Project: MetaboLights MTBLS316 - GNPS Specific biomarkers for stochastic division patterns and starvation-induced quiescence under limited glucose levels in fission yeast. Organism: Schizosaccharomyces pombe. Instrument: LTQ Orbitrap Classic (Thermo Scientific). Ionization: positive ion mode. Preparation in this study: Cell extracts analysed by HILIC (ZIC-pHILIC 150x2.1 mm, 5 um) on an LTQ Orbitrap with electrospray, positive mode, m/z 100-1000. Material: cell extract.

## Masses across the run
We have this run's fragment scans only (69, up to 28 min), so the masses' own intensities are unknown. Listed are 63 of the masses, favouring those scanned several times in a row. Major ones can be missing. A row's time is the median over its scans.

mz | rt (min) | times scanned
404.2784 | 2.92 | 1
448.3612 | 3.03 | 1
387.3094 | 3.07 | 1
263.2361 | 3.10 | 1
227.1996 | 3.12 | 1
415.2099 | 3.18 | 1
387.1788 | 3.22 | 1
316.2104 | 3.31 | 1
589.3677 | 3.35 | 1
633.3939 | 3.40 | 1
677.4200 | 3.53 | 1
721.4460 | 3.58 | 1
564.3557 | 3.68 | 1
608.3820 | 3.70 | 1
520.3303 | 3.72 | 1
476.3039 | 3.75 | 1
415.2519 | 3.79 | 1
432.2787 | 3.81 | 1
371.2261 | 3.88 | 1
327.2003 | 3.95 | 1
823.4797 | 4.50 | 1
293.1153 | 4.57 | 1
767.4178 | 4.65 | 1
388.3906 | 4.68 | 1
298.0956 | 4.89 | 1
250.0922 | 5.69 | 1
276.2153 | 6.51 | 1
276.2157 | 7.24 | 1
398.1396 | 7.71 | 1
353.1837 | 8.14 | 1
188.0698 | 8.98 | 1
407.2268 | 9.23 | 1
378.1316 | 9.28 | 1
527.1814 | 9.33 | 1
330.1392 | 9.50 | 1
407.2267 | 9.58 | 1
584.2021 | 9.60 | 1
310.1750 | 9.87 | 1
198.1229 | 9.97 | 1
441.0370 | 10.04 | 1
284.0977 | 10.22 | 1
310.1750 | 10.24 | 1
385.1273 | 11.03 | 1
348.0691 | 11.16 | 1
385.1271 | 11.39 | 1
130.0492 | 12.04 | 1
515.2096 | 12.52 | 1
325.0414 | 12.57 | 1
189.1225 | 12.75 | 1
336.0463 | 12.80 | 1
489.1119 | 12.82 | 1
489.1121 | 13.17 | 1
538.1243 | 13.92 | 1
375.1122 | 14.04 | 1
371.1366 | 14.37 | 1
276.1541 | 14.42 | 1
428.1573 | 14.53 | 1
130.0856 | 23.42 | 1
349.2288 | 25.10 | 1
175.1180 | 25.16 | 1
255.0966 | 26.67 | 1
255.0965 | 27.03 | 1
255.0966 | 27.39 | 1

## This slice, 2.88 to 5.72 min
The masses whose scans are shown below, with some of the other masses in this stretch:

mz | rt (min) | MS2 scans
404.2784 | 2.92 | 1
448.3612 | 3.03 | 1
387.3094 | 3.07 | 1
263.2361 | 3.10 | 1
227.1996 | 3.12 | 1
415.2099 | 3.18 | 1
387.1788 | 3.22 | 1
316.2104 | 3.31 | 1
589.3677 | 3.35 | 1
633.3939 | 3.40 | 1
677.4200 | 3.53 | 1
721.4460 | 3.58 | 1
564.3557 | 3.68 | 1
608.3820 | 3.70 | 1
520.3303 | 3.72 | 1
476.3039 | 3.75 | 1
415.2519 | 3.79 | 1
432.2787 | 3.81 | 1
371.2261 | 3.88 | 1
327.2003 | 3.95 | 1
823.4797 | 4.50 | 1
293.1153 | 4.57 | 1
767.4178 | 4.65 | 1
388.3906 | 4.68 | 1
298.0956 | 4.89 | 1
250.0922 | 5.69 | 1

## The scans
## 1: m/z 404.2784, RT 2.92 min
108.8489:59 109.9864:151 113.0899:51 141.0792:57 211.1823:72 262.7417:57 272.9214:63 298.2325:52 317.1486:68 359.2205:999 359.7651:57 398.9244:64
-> Precursor loses C2H7N to 359.2205. Candidate ion formulas, none certain: C24H38NO4+ 0.18. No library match.

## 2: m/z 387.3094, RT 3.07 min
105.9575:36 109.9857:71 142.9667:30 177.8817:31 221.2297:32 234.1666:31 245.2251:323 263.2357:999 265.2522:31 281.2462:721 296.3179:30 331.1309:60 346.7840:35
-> Candidate ion formulas, none certain: C23H39N4O+ 0.14. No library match.

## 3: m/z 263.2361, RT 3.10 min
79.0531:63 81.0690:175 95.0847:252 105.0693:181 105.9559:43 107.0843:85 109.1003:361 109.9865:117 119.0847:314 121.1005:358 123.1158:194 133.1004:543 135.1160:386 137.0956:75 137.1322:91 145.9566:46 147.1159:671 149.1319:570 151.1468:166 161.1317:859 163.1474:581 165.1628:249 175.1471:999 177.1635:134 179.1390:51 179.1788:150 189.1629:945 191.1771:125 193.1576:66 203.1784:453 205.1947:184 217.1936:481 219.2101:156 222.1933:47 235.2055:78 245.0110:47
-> Ion formula C18H31O+; adduct and structure open.
Peak formulas, by exact mass:
- m/z 235.2055 C16H27O+ (C2H4 lost)
- m/z 219.2101 C16H27+ (C2H4O lost)
- m/z 217.1936 C16H25+ (C2H6O lost)
- m/z 205.1947 C15H25+ (C3H6O lost)
- m/z 203.1784 C15H23+ (C3H8O lost)
- m/z 193.1576 C13H21O+ (C5H10 lost)
- m/z 189.1629 C14H21+ (C4H10O lost)
- m/z 179.1788 C13H23+ (C5H8O lost)
- m/z 177.1635 C13H21+ (C5H10O lost)
- m/z 175.1471 C13H19+ (C5H12O lost)
- m/z 165.1628 C12H21+ (C6H10O lost)
- m/z 163.1474 C12H19+
- m/z 161.1317 C12H17+
- m/z 151.1468 C11H19+
- m/z 149.1319 C11H17+
- m/z 147.1159 C11H15+
- m/z 137.1322 C10H17+
- m/z 137.0956 C9H13O+
- m/z 135.1160 C10H15+
- m/z 133.1004 C10H13+
- m/z 123.1158 C9H15+
- m/z 121.1005 C9H13+
- m/z 119.0847 C9H11+
- m/z 109.1003 C8H13+
- m/z 107.0843 C8H11+
- m/z 105.0693 C8H9+
- m/z 95.0847 C7H11+
- m/z 81.0690 C6H9+
- m/z 79.0531 C6H7+

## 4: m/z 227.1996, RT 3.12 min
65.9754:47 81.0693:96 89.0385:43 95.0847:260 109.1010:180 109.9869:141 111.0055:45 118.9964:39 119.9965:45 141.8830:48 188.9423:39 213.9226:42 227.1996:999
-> Ion formula probably C14H27O2+.
Peak formulas, by exact mass:
- m/z 227.1996 C14H27O2+ (precursor)
- m/z 109.1010 C8H13+
- m/z 95.0847 C7H11+
- m/z 81.0693 C6H9+

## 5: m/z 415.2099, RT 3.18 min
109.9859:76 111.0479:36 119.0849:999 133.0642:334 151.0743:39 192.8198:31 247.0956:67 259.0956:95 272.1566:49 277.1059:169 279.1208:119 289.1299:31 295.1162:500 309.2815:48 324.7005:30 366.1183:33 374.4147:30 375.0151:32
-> C24H31O6+; most likely C24H30O6 as [M+H]+. No structure assigned.
Peak formulas, by exact mass:
- m/z 295.1162 C15H19O6+
- m/z 279.1208 C15H19O5+
- m/z 277.1059 C15H17O5+
- m/z 259.0956 C15H15O4+
- m/z 247.0956 C14H15O4+
- m/z 133.0642 C9H9O+
- m/z 119.0849 C9H11+

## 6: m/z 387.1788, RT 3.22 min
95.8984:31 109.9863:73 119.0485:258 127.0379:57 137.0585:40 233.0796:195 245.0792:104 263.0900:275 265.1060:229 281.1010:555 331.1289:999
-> Ion formula probably C22H27O6+. The call may need more than this one scan.
Peak formulas, by exact mass:
- m/z 281.1010 C14H17O6+
- m/z 265.1060 C14H17O5+
- m/z 263.0900 C14H15O5+
- m/z 245.0792 C14H13O4+
- m/z 233.0796 C13H13O4+
- m/z 137.0585 C8H9O2+
- m/z 127.0379 C6H7O3+
- m/z 119.0485 C8H7O+

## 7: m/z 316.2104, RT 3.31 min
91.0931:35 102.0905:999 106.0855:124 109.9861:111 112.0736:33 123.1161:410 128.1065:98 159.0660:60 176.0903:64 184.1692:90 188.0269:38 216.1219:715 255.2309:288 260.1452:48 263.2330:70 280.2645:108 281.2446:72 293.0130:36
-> Tentatively COC(=O)CCC(=O)OCCN1C(C)(C)CC(O)CC1(C)C (C16H29NO5, [M+H]+).
Peak formulas, by exact mass:
- m/z 216.1219 C10H18NO4+
- m/z 184.1692 C11H22NO+
- m/z 176.0903 C7H14NO4+
- m/z 128.1065 C7H14NO+
- m/z 123.1161 C9H15+
- m/z 109.9861 C4NO3+
- m/z 106.0855 C4H12NO2+
- m/z 102.0905 C5H12NO+
Candidates for C16H29NO5 [M+H]+, with the chance of each:
- COC(=O)CCC(=O)OCCN1C(C)(C)CC(O)CC1(C)C 0.58
- C=C(CC(=O)OC)OOCCN1C(C)(C)CC(O)CC1(C)C 0.07
- COC(=O)CCC(=O)OCCN1C(C)(C)CCC(O)C1(C)C 0.05
- none of these 0.30

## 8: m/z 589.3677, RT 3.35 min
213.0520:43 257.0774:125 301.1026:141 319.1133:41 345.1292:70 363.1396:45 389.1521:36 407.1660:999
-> Candidate ion formulas, none certain: C29H53N2O10+ 0.17. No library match.

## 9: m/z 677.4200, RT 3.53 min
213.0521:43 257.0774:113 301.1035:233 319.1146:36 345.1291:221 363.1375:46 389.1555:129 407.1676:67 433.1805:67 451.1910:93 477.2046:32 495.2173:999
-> Candidate ion formulas, none certain: C36H62NaO10+ 0.11. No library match.

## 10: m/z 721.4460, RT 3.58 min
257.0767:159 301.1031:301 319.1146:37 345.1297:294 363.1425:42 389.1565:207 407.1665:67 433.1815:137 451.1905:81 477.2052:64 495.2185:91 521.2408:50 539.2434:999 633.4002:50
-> Candidate ion formulas, none certain: C33H70O14P+ 0.11. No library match.

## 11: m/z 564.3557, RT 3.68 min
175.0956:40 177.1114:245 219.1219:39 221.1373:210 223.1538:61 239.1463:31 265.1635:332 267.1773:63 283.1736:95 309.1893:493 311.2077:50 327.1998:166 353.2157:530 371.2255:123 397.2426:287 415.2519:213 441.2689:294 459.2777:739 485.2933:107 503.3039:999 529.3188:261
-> Tentatively dodecaethylene glycol, OCCOCCOCCOCCOCCOCCOCCOCCOCCOCCOCCOCCO (C24H50O13, [M+NH4]+).
Peak formulas, by exact mass:
- m/z 529.3188 C24H49O12+ (H2O + NH3 lost)
- m/z 503.3039 C22H47O12+ (C2H7NO lost)
- m/z 485.2933 C22H45O11+
- m/z 459.2777 C20H43O11+
- m/z 415.2519 C18H39O10+
- m/z 371.2255 C16H35O9+
- m/z 327.1998 C14H31O8+
- m/z 309.1893 C14H29O7+
- m/z 283.1736 C12H27O7+
- m/z 265.1635 C12H25O6+
- m/z 223.1538 C10H23O5+
- m/z 221.1373 C10H21O5+
- m/z 177.1114 C8H17O4+
Candidates for C24H50O13 [M+NH4]+, with the chance of each:
- dodecaethylene glycol, OCCOCCOCCOCCOCCOCCOCCOCCOCCOCCOCCOCCO 0.67
- none of these 0.33

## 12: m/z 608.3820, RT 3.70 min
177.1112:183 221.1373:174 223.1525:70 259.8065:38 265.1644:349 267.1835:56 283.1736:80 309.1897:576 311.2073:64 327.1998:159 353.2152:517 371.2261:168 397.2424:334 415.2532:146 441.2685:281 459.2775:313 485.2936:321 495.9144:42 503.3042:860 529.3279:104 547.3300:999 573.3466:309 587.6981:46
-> Tentatively HO-PEG13-OH, OCCOCCOCCOCCOCCOCCOCCOCCOCCOCCOCCOCCOCCO (C26H54O14, [M+NH4]+).
Peak formulas, by exact mass:
- m/z 573.3466 C26H53O13+ (H2O + NH3 lost)
- m/z 547.3300 C24H51O13+ (C2H7NO lost)
- m/z 503.3042 C22H47O12+
- m/z 459.2775 C20H43O11+
- m/z 415.2532 C18H39O10+
- m/z 371.2261 C16H35O9+
- m/z 327.1998 C14H31O8+
- m/z 309.1897 C14H29O7+
- m/z 283.1736 C12H27O7+
- m/z 265.1644 C12H25O6+
- m/z 223.1525 C10H23O5+
- m/z 221.1373 C10H21O5+
- m/z 177.1112 C8H17O4+
Candidates for C26H54O14 [M+NH4]+, with the chance of each:
- HO-PEG13-OH, OCCOCCOCCOCCOCCOCCOCCOCCOCCOCCOCCOCCOCCO 0.67
- none of these 0.33

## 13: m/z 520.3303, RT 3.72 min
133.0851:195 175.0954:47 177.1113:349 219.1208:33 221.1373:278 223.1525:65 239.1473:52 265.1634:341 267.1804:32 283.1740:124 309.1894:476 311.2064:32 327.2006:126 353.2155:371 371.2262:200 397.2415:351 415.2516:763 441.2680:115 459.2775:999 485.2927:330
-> Tentatively undecaethylene glycol, OCCOCCOCCOCCOCCOCCOCCOCCOCCOCCOCCO (C22H46O12, [M+NH4]+). Likely class: Organooxygen compounds.
Peak formulas, by exact mass:
- m/z 485.2927 C22H45O11+ (H2O + NH3 lost)
- m/z 459.2775 C20H43O11+ (C2H7NO lost)
- m/z 441.2680 C20H41O10+
- m/z 415.2516 C18H39O10+
- m/z 371.2262 C16H35O9+
- m/z 327.2006 C14H31O8+
- m/z 283.1740 C12H27O7+
- m/z 265.1634 C12H25O6+
- m/z 239.1473 C10H23O6+
- m/z 223.1525 C10H23O5+
- m/z 221.1373 C10H21O5+
- m/z 177.1113 C8H17O4+
- m/z 175.0954 C8H15O4+
- m/z 133.0851 C6H13O3+
Candidates for C22H46O12 [M+NH4]+, with the chance of each:
- undecaethylene glycol, OCCOCCOCCOCCOCCOCCOCCOCCOCCOCCOCCO 0.65
- none of these 0.35

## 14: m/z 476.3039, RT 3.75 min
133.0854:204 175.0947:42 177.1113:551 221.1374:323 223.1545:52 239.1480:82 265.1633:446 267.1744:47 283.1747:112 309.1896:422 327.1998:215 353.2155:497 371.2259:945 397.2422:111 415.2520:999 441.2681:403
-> Tentatively decaethylene glycol, OCCOCCOCCOCCOCCOCCOCCOCCOCCOCCO (C20H42O11, [M+NH4]+).
Peak formulas, by exact mass:
- m/z 441.2681 C20H41O10+ (H2O + NH3 lost)
- m/z 415.2520 C18H39O10+ (C2H7NO lost)
- m/z 397.2422 C18H37O9+
- m/z 371.2259 C16H35O9+
- m/z 327.1998 C14H31O8+
- m/z 283.1747 C12H27O7+
- m/z 239.1480 C10H23O6+
- m/z 223.1545 C10H23O5+
- m/z 221.1374 C10H21O5+
- m/z 177.1113 C8H17O4+
- m/z 175.0947 C8H15O4+
- m/z 133.0854 C6H13O3+
Candidates for C20H42O11 [M+NH4]+, with the chance of each:
- decaethylene glycol, OCCOCCOCCOCCOCCOCCOCCOCCOCCOCCO 0.53
- CC(O)OCCOCCOCCOCCOCCOCCOCCOCCOCCO (in silico) 0.05
- none of these 0.42

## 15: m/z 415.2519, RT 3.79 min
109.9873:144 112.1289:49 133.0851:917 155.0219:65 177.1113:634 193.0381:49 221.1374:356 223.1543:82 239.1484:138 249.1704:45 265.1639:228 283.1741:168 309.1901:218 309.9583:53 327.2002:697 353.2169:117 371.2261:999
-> Tentative: Nonaethylene glycol (C18H38O10, [M+H]+), OCCOCCOCCOCCOCCOCCOCCOCCOCCO, or a close isomer.
Peak formulas, by exact mass:
- m/z 371.2261 C16H35O9+ (C2H4O lost)
- m/z 353.2169 C16H33O8+ (C2H6O2 lost)
- m/z 327.2002 C14H31O8+ (C4H8O2 lost)
- m/z 309.1901 C14H29O7+
- m/z 283.1741 C12H27O7+
- m/z 265.1639 C12H25O6+
- m/z 239.1484 C10H23O6+
- m/z 223.1543 C10H23O5+
- m/z 221.1374 C10H21O5+
- m/z 177.1113 C8H17O4+
- m/z 133.0851 C6H13O3+

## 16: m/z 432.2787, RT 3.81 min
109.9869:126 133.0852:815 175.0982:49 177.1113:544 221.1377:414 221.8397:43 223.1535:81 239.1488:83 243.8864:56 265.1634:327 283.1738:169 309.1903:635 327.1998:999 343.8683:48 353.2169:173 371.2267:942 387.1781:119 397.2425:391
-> Elutes with scan 15, and together they fit one molecule, C18H38O10, as [M+H]+ there and [M+NH4]+ here. Tentatively Nonaethylene glycol, OCCOCCOCCOCCOCCOCCOCCOCCOCCO (C18H38O10, [M+NH4]+). Likely class: Organooxygen compounds.
Peak formulas, by exact mass:
- m/z 397.2425 C18H37O9+ (H2O + NH3 lost)
- m/z 371.2267 C16H35O9+ (C2H7NO lost)
- m/z 353.2169 C16H33O8+
- m/z 327.1998 C14H31O8+
- m/z 283.1738 C12H27O7+
- m/z 239.1488 C10H23O6+
- m/z 223.1535 C10H23O5+
- m/z 221.1377 C10H21O5+
- m/z 177.1113 C8H17O4+
- m/z 133.0852 C6H13O3+
Candidates for C18H38O10 [M+NH4]+, with the chance of each:
- Nonaethylene glycol, OCCOCCOCCOCCOCCOCCOCCOCCOCCO 0.61
- CC(O)OCCOCCOCCOCCOCCOCCOCCOCCO (in silico) 0.04
- none of these 0.35

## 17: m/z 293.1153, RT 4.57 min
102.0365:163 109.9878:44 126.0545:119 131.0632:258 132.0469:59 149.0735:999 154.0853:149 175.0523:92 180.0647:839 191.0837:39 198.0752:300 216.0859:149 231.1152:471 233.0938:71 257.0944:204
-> Precursor loses 2 H2O to 257.0944, C6H10O5 to 131.0632. Candidate ion formulas, none certain: C11H21N2O5S+ 0.23. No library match.

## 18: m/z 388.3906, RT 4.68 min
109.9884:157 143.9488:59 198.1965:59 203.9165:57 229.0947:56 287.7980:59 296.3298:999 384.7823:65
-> Tentatively N-Benzyldimethylstearyl ammonium, CCCCCCCCCCCCCCCCCC[N+](C)(C)Cc1ccccc1 or a related isomer (C27H50N, [M]+). Likely class: Benzene and substituted derivatives.
Peak formulas, by exact mass:
- m/z 296.3298 C20H42N+ (C7H8 lost)

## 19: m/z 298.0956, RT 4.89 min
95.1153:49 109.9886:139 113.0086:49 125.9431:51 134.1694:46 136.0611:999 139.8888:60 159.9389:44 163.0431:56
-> Tentatively 5'-methylthioadenosine, CSCC1OC(n2cnc3c(N)ncnc32)C(O)C1O or a related isomer (C11H15N5O3S, [M+H]+).
Peak formulas, by exact mass:
- m/z 136.0611 C5H6N5+
Candidates for C11H15N5O3S [M+H]+, with the chance of each:
- 5'-methylthioadenosine, CSCC1OC(n2cnc3c(N)ncnc32)C(O)C1O 0.35
- none of these 0.65

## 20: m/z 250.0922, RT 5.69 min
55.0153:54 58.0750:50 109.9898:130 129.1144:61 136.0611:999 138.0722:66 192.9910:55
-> Ion formula probably C10H12N5O3+.
Peak formulas, by exact mass:
- m/z 136.0611 C5H6N5+
Candidates for C10H11N5O3 [M+H]+, with the chance of each:
- Nc1ncnc2c1ncn2C1OC(CO)C2OC21 0.20
- 2-(6-aminopurin-9-yl)-5-methylideneoxolane-3,4-diol, C=C1OC(n2cnc3c(N)ncnc32)C(O)C1O 0.04
- none of these 0.76

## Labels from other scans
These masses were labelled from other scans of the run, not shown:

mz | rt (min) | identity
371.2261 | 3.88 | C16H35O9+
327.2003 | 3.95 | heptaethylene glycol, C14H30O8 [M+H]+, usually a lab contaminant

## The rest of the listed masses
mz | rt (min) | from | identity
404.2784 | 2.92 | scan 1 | not assigned
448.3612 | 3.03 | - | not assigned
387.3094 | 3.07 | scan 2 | not assigned
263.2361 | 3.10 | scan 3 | C18H31O+
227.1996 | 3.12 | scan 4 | tentatively C14H27O2+
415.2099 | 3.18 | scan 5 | probably C24H30O6 [M+H]+
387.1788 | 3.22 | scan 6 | tentatively C22H27O6+
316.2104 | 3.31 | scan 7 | tentatively COC(=O)CCC(=O)OCCN1C(C)(C)CC(O)CC1(C)C, C16H29NO5 [M+H]+, usually a lab contaminant
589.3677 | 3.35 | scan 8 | not assigned
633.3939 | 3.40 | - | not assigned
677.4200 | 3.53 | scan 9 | not assigned
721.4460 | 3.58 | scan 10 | not assigned
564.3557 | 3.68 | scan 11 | tentatively dodecaethylene glycol, C24H50O13 [M+NH4]+, usually a lab contaminant
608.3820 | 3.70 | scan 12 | tentatively HO-PEG13-OH, C26H54O14 [M+NH4]+, usually a lab contaminant
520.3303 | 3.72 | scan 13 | tentatively undecaethylene glycol, C22H46O12 [M+NH4]+, usually a lab contaminant
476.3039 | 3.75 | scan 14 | tentatively decaethylene glycol, C20H42O11 [M+NH4]+, usually a lab contaminant
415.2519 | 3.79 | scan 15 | tentatively Nonaethylene glycol or an isomer, C18H38O10 [M+H]+, usually a lab contaminant
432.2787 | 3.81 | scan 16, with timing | probably [M+NH4]+ of the molecule that gives 415.2519 (tentatively Nonaethylene glycol or an isomer), usually a lab contaminant
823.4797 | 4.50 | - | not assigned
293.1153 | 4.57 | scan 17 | not assigned
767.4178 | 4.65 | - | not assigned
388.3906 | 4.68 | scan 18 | tentatively N-Benzyldimethylstearyl ammonium or an isomer, C27H50N [M]+, usually a lab contaminant
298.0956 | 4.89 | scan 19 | tentatively 5'-methylthioadenosine or an isomer, C11H15N5O3S [M+H]+
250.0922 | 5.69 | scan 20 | tentatively C10H12N5O3+

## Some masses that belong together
- At 3.79 min, 2 masses probably come from one molecule, tentatively Nonaethylene glycol or an isomer (C18H38O10), usually a lab contaminant: 415.2519 [M+H]+ and 432.2787 [M+NH4]+.